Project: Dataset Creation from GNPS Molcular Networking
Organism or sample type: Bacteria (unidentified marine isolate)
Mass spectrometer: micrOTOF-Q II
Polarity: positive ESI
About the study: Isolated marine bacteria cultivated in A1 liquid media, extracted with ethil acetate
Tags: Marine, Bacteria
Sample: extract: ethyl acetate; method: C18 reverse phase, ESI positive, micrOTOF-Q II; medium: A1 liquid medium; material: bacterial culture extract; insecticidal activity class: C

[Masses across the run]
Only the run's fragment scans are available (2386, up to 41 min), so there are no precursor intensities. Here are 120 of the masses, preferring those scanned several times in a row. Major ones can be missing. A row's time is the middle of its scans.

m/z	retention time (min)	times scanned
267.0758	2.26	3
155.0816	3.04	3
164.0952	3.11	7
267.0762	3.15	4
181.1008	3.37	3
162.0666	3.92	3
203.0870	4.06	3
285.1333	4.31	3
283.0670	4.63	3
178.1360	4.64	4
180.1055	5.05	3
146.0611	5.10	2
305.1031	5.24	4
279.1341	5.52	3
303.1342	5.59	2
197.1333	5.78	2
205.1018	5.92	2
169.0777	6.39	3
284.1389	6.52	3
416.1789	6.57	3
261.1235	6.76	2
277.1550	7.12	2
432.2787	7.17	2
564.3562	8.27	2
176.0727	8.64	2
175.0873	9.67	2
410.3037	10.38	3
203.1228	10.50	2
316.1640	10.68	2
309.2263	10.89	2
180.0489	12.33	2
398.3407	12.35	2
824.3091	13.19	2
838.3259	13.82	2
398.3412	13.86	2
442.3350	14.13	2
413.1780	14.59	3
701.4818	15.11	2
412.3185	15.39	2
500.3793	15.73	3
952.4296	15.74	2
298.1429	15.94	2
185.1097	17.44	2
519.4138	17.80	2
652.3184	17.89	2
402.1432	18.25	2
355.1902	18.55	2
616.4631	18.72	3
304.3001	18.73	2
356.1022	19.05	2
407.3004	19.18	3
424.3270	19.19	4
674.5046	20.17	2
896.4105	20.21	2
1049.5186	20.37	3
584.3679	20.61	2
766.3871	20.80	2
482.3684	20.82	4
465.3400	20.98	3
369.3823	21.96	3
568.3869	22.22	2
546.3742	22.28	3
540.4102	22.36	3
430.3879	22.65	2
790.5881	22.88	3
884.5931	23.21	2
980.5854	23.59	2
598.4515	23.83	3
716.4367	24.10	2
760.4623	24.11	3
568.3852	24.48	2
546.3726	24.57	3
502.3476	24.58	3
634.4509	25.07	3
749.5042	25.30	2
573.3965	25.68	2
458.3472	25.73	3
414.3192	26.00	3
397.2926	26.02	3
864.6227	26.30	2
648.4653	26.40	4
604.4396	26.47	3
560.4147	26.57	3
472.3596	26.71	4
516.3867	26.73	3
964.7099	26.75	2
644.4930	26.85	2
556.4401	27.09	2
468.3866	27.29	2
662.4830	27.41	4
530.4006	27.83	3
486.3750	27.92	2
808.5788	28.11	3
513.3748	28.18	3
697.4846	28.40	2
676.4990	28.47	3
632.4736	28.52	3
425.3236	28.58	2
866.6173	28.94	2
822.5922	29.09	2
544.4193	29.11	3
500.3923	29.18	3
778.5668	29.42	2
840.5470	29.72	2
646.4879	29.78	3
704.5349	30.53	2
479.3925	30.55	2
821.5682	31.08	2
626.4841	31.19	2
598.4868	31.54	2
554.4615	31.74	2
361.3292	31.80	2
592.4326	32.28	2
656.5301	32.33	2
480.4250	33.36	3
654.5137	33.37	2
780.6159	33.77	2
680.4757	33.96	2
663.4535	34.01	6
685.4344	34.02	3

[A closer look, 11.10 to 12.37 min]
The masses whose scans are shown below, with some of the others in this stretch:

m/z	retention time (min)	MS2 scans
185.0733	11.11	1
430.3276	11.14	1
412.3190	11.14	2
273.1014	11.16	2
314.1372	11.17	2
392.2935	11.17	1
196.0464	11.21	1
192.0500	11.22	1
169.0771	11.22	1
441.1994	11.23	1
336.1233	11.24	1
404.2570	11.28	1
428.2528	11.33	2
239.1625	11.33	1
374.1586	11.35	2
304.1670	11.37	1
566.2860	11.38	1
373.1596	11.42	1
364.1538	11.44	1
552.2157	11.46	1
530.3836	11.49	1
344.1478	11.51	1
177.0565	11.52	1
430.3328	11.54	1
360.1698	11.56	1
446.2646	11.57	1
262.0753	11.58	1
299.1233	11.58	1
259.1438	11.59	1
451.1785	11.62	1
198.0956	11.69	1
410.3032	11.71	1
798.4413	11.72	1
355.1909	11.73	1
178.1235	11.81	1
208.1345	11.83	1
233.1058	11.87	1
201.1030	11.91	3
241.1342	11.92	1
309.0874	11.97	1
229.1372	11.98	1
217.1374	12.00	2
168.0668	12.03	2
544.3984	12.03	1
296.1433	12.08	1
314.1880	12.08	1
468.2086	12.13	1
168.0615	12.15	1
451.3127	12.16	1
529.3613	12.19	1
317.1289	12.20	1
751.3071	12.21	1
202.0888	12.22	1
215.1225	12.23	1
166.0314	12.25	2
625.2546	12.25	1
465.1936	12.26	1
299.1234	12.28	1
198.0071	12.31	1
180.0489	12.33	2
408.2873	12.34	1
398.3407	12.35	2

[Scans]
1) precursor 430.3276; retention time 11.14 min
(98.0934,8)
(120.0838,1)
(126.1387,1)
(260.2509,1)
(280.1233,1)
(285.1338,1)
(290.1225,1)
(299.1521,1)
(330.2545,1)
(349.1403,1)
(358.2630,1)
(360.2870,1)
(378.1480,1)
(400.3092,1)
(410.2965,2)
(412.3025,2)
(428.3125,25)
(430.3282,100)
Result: Tentative composition C27H44NO3+. This ion alone may not settle the call.

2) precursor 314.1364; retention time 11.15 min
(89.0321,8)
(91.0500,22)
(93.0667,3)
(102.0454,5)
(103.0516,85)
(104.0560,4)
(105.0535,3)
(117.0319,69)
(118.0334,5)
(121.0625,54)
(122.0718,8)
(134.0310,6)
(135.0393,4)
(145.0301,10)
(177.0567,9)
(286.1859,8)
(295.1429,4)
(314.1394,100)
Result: Assigned ions: 121.0625 C8H9O+, 117.0319 C8H5O+. Tentative composition C18H20NO4+. (p = 0.54).
Structure candidates for C18H19NO4 [M+H]+, most likely first: feruloyltyramine, COc1cc(C=CC(=O)NCCc2ccc(O)cc2)ccc1O: 26%; not listed: 74%

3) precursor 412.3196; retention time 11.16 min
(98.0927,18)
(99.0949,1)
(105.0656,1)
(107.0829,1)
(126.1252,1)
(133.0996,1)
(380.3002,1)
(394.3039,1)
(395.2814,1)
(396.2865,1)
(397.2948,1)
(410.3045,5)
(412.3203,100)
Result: Assigned product ions: 396.2865 C26H38NO2+, 133.0996 C10H13+. The ion is C27H42NO2+.

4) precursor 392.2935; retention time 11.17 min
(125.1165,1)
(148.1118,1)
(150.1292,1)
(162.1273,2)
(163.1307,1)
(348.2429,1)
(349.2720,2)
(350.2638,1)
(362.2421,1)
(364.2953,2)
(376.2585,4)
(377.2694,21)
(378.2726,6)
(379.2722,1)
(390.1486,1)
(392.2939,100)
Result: Formula candidates: C20H43NO4P+, score 0.12.

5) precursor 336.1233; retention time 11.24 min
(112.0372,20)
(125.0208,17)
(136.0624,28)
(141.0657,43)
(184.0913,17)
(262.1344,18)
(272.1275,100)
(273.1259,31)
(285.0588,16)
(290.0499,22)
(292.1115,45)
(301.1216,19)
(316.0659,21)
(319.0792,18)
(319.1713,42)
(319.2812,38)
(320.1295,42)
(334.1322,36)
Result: Tentative composition C18H19NNaO4+. This ion alone may not settle the call. Some main peaks are unassigned, so the spectrum may be mixed.

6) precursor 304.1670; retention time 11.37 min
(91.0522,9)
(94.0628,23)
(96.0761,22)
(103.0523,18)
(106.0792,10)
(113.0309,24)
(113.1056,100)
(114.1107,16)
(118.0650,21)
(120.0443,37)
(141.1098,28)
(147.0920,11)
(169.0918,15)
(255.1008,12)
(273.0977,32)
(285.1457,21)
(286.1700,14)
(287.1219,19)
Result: Fragments with one fitting formula: 118.0650 C8H8N+, 113.1056 C6H13N2+.

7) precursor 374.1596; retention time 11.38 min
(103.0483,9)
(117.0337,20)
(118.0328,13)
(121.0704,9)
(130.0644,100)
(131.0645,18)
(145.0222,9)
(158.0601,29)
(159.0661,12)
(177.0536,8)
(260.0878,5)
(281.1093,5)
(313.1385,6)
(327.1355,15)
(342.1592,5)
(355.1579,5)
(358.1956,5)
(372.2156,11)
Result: C20H24NO6+; most likely C20H23NO6 as [M+H]+. No structure assigned. This scan alone may not settle the call. (p = 0.76).
Structure candidates for C20H23NO6 [M+H]+, most likely first: COc1cc(C=CC(=O)NCCc2cc(OC)c(O)c(OC)c2)ccc1O: 14%; COc1cc(C=CC(=O)NC(CO)Cc2ccc(O)c(OC)c2)ccc1O: 3%; not listed: 83%

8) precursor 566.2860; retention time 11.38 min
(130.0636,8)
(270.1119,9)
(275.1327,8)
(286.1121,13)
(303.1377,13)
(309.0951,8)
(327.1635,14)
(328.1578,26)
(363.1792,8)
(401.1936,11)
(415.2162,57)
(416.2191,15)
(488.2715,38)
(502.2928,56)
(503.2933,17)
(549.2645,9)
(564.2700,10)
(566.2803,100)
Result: Formula candidates: C31H40N3O7+, score 0.25.

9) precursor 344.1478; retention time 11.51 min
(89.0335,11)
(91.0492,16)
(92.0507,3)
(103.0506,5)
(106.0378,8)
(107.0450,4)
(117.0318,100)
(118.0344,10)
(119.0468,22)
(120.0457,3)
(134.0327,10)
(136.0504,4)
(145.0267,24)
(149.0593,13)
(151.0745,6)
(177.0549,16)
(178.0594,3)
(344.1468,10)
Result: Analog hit: feruloyltyramine | COc1cc(C=CC(=O)NCCc2ccc(O)cc2)ccc1O | [M+H]+ | delta +30.0106 | +CH2O. (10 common, 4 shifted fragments) So [M+H]+ of C19H21NO5. The formula is firmer than the structure.

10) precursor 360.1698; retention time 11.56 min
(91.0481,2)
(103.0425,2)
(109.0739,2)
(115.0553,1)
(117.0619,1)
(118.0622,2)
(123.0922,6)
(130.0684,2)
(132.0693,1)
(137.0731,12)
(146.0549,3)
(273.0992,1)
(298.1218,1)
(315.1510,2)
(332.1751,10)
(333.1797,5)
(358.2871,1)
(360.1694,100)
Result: Mass differences fit CO to 332.1751. Fragments with one fitting formula: 123.0922 C7H11N2+.

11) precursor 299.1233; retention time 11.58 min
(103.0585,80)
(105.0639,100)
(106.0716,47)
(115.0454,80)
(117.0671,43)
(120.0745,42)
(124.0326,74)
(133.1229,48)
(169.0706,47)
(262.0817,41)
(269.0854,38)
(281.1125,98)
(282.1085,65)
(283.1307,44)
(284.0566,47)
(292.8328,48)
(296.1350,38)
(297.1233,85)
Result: Mass differences fit H2O to 281.1125. Fragments with one fitting formula: 133.1229 C7H17O2+, 105.0639 C3H9N2O2+.

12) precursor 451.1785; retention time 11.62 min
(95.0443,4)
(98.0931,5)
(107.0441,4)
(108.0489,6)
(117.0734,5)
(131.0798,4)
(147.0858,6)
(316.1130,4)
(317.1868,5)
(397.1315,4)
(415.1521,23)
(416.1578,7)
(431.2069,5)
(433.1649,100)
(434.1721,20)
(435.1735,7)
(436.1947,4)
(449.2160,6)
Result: Mass differences fit H2O to 433.1649, 2 H2O to 415.1521.

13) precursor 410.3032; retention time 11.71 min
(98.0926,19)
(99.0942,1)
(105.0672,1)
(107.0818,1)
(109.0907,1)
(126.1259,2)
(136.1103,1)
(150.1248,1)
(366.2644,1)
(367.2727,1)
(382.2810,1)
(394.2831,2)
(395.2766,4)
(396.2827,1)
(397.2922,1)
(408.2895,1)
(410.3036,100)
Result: Peaks explained: 136.1103 C9H14N+, 126.1259 C8H16N+. C27H40NO2+; most likely C27H39NO2 as [M+H]+. No structure assigned.

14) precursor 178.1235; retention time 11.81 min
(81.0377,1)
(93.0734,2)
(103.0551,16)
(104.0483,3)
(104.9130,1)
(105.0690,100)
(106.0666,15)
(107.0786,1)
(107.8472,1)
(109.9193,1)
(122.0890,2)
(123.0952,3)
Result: The ion is C11H16NO+. (p = 0.95) Class: Benzene and substituted derivatives. This scan alone may not settle the call.

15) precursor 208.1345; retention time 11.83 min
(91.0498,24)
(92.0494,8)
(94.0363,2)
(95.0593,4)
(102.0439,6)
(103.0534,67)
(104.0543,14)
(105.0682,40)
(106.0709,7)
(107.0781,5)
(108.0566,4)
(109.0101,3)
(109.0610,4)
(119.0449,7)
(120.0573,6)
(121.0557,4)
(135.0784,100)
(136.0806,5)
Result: The ion is C12H18NO2+. (p = 0.92)

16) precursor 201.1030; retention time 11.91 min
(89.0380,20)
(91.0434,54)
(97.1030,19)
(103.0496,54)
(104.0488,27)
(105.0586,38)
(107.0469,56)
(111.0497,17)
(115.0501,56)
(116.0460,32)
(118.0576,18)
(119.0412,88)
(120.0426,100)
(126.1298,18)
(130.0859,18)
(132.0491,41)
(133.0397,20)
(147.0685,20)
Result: Tentative composition C12H13N2O+. Some main peaks are unassigned, so the spectrum may be mixed.

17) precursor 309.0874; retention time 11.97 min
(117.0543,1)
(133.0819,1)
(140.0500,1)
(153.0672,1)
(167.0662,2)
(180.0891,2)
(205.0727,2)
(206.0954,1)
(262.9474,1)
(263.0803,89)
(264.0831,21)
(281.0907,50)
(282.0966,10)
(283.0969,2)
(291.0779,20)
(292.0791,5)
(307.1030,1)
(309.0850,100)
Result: Likely Flazin, O=C(O)c1cc2c([nH]c3ccccc32)c(-c2ccc(CO)o2)n1 (C17H12N2O4, [M+H]+). (p = 0.74).
Structure candidates for C17H12N2O4 [M+H]+, most likely first: Flazin, O=C(O)c1cc2c([nH]c3ccccc32)c(-c2ccc(CO)o2)n1: 74%; not listed: 26%

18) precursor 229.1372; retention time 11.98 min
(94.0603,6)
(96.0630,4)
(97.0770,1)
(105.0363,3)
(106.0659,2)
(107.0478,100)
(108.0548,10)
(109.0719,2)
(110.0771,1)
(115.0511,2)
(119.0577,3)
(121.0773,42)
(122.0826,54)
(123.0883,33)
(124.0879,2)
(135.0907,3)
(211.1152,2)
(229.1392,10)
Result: Formula candidates: C11H21N2OS+, score 0.34.

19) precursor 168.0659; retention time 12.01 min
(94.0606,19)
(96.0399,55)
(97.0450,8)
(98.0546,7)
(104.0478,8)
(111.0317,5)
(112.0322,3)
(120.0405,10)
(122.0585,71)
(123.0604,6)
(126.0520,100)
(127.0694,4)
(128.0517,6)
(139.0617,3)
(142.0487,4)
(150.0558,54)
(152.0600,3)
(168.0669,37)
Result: Tentative composition C8H10NO3+. Some main peaks are unassigned, so the spectrum may be mixed.

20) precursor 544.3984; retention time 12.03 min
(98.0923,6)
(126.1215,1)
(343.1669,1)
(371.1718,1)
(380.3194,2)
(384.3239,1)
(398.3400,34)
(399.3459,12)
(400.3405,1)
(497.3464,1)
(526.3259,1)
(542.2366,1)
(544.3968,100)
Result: Tentative composition C33H54NO5+. (p = 0.68).
Structure candidates for C33H53NO5 [M+H]+, most likely first: CC1CCC2C(C)C3CCC4C(CC5C4CC(O)C4CC(OC(=O)CCCCC(=O)O)CCC45C)C3CN2C1 (in silico): 11%; CC1CCC2C(C)C3C(CC4C5CC=C6CC(OC7OC(C)C(O)C(O)C7O)CCC6(C)C5CCC43C)N2C1 (in silico): 3%; not listed: 86%

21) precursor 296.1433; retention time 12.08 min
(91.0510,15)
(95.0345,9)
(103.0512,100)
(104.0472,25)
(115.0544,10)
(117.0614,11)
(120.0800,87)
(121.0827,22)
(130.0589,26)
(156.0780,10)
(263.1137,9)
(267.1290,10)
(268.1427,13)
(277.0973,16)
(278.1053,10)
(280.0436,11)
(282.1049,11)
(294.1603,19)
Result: Formula candidates: C14H22N3O2S+, score 0.15.

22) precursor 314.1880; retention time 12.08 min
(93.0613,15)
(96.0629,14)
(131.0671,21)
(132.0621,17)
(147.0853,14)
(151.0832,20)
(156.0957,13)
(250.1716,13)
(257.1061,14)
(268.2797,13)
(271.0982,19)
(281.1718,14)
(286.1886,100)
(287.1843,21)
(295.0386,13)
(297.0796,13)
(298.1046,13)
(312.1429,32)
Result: Mass differences fit CH2O2 + H2O to 250.1716.

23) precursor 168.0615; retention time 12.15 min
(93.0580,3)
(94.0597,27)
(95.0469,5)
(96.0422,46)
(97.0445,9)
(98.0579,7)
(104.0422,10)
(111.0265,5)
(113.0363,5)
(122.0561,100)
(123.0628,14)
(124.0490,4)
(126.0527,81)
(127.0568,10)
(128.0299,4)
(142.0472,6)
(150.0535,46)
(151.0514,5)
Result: Mass differences fit CH2O2 to 122.0561, C2H2O3 to 94.0597.

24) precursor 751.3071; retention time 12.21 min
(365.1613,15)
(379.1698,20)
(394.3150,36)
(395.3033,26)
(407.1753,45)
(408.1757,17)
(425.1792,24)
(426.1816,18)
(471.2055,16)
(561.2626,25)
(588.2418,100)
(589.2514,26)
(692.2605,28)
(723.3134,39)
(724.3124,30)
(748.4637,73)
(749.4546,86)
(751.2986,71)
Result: Mass differences fit CO to 723.3134, C6H10O5 to 589.2514.

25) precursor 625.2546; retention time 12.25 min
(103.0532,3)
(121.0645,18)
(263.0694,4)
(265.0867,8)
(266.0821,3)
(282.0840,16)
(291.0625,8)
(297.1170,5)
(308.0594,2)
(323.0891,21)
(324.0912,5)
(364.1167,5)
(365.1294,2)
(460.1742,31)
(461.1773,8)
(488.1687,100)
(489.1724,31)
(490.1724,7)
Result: C36H37N2O8+; most likely C36H36N2O8 as [M+H]+. No structure assigned. (p = 0.99).
Structure candidates for C36H36N2O8 [M+H]+, most likely first: Cannabisin D, COc1cc(C2c3cc(O)c(OC)cc3C=C(C(=O)NCCc3ccc(O)cc3)C2C(=O)NCCc2ccc(O)cc2)ccc1O: 11%; COc1cc(C2c3cc(O)c(OC)cc3C(=CC(=O)NCCc3ccc(O)cc3)C2C(=O)NCCc2ccc(O)cc2)ccc1O: 5%; Grossamide or its isomer, COc1cc(C2Oc3c(OC)cc(C=CC(=O)NCCc4ccc(O)cc4)cc3C2C(=O)NCCc2ccc(O)cc2)ccc1O: 3%; COc1cc(C=C(C(=O)NCCc2ccc(O)cc2)C(=Cc2ccc(O)c(OC)c2)C(=O)NCCc2ccc(O)cc2)ccc1O: 3%; not listed: 78%

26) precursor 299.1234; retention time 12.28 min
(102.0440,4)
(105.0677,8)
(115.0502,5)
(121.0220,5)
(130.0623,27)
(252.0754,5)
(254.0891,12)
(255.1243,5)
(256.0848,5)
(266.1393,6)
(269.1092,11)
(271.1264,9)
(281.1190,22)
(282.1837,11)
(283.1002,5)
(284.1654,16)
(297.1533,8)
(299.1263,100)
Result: Mass differences fit CO to 271.1264, CH2O to 269.1092.

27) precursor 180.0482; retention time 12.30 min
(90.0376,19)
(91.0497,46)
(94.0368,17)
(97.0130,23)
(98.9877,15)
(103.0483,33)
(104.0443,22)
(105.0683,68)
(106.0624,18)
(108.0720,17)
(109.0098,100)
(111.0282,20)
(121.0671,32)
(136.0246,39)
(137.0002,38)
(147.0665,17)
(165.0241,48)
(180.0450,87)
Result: C9H10NOS+; most likely C9H9NOS as [M+H]+. No structure assigned. Some main peaks are unassigned, so the spectrum may be mixed.

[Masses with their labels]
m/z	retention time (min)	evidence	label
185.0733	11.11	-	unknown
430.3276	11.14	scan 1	tentatively C27H44NO3+
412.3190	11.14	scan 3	probably C27H42NO2+
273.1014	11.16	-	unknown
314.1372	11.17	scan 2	tentatively C18H20NO4+
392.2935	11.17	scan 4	unknown
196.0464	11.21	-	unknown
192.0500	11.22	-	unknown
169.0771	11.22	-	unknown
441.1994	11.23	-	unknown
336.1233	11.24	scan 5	tentatively C18H19NNaO4+ (the spectrum may be mixed)
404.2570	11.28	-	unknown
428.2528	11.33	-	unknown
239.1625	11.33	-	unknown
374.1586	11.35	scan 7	probably C20H23NO6 [M+H]+
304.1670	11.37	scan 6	unknown
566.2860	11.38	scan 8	unknown
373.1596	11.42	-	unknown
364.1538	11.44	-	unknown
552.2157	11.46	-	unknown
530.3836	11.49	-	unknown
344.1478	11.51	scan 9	probably C19H21NO5 [M+H]+
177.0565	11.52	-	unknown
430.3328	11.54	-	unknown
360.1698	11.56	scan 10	unknown
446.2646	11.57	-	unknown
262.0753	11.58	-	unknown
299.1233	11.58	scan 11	unknown
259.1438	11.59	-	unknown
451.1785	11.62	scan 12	unknown
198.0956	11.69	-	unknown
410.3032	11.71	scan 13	probably C27H39NO2 [M+H]+
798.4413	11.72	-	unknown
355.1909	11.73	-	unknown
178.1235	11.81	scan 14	probably C11H16NO+
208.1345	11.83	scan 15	C12H18NO2+
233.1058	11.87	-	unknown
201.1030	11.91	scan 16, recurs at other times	tentatively C12H13N2O+ (the spectrum may be mixed) (perhaps background, or a peak's tail)
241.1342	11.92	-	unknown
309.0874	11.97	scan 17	likely Flazin, C17H12N2O4 [M+H]+
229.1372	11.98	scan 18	unknown
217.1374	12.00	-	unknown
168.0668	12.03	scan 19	tentatively C8H10NO3+ (the spectrum may be mixed)
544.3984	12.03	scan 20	tentatively C33H54NO5+
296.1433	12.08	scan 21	unknown
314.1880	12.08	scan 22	unknown
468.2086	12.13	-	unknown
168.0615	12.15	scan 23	unknown
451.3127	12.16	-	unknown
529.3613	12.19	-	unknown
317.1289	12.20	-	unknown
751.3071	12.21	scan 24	unknown
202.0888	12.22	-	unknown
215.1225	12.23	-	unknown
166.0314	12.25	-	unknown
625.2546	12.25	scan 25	probably C36H36N2O8 [M+H]+
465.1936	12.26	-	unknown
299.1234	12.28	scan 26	unknown
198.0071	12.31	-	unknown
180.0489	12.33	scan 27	probably C9H9NOS [M+H]+ (the spectrum may be mixed)
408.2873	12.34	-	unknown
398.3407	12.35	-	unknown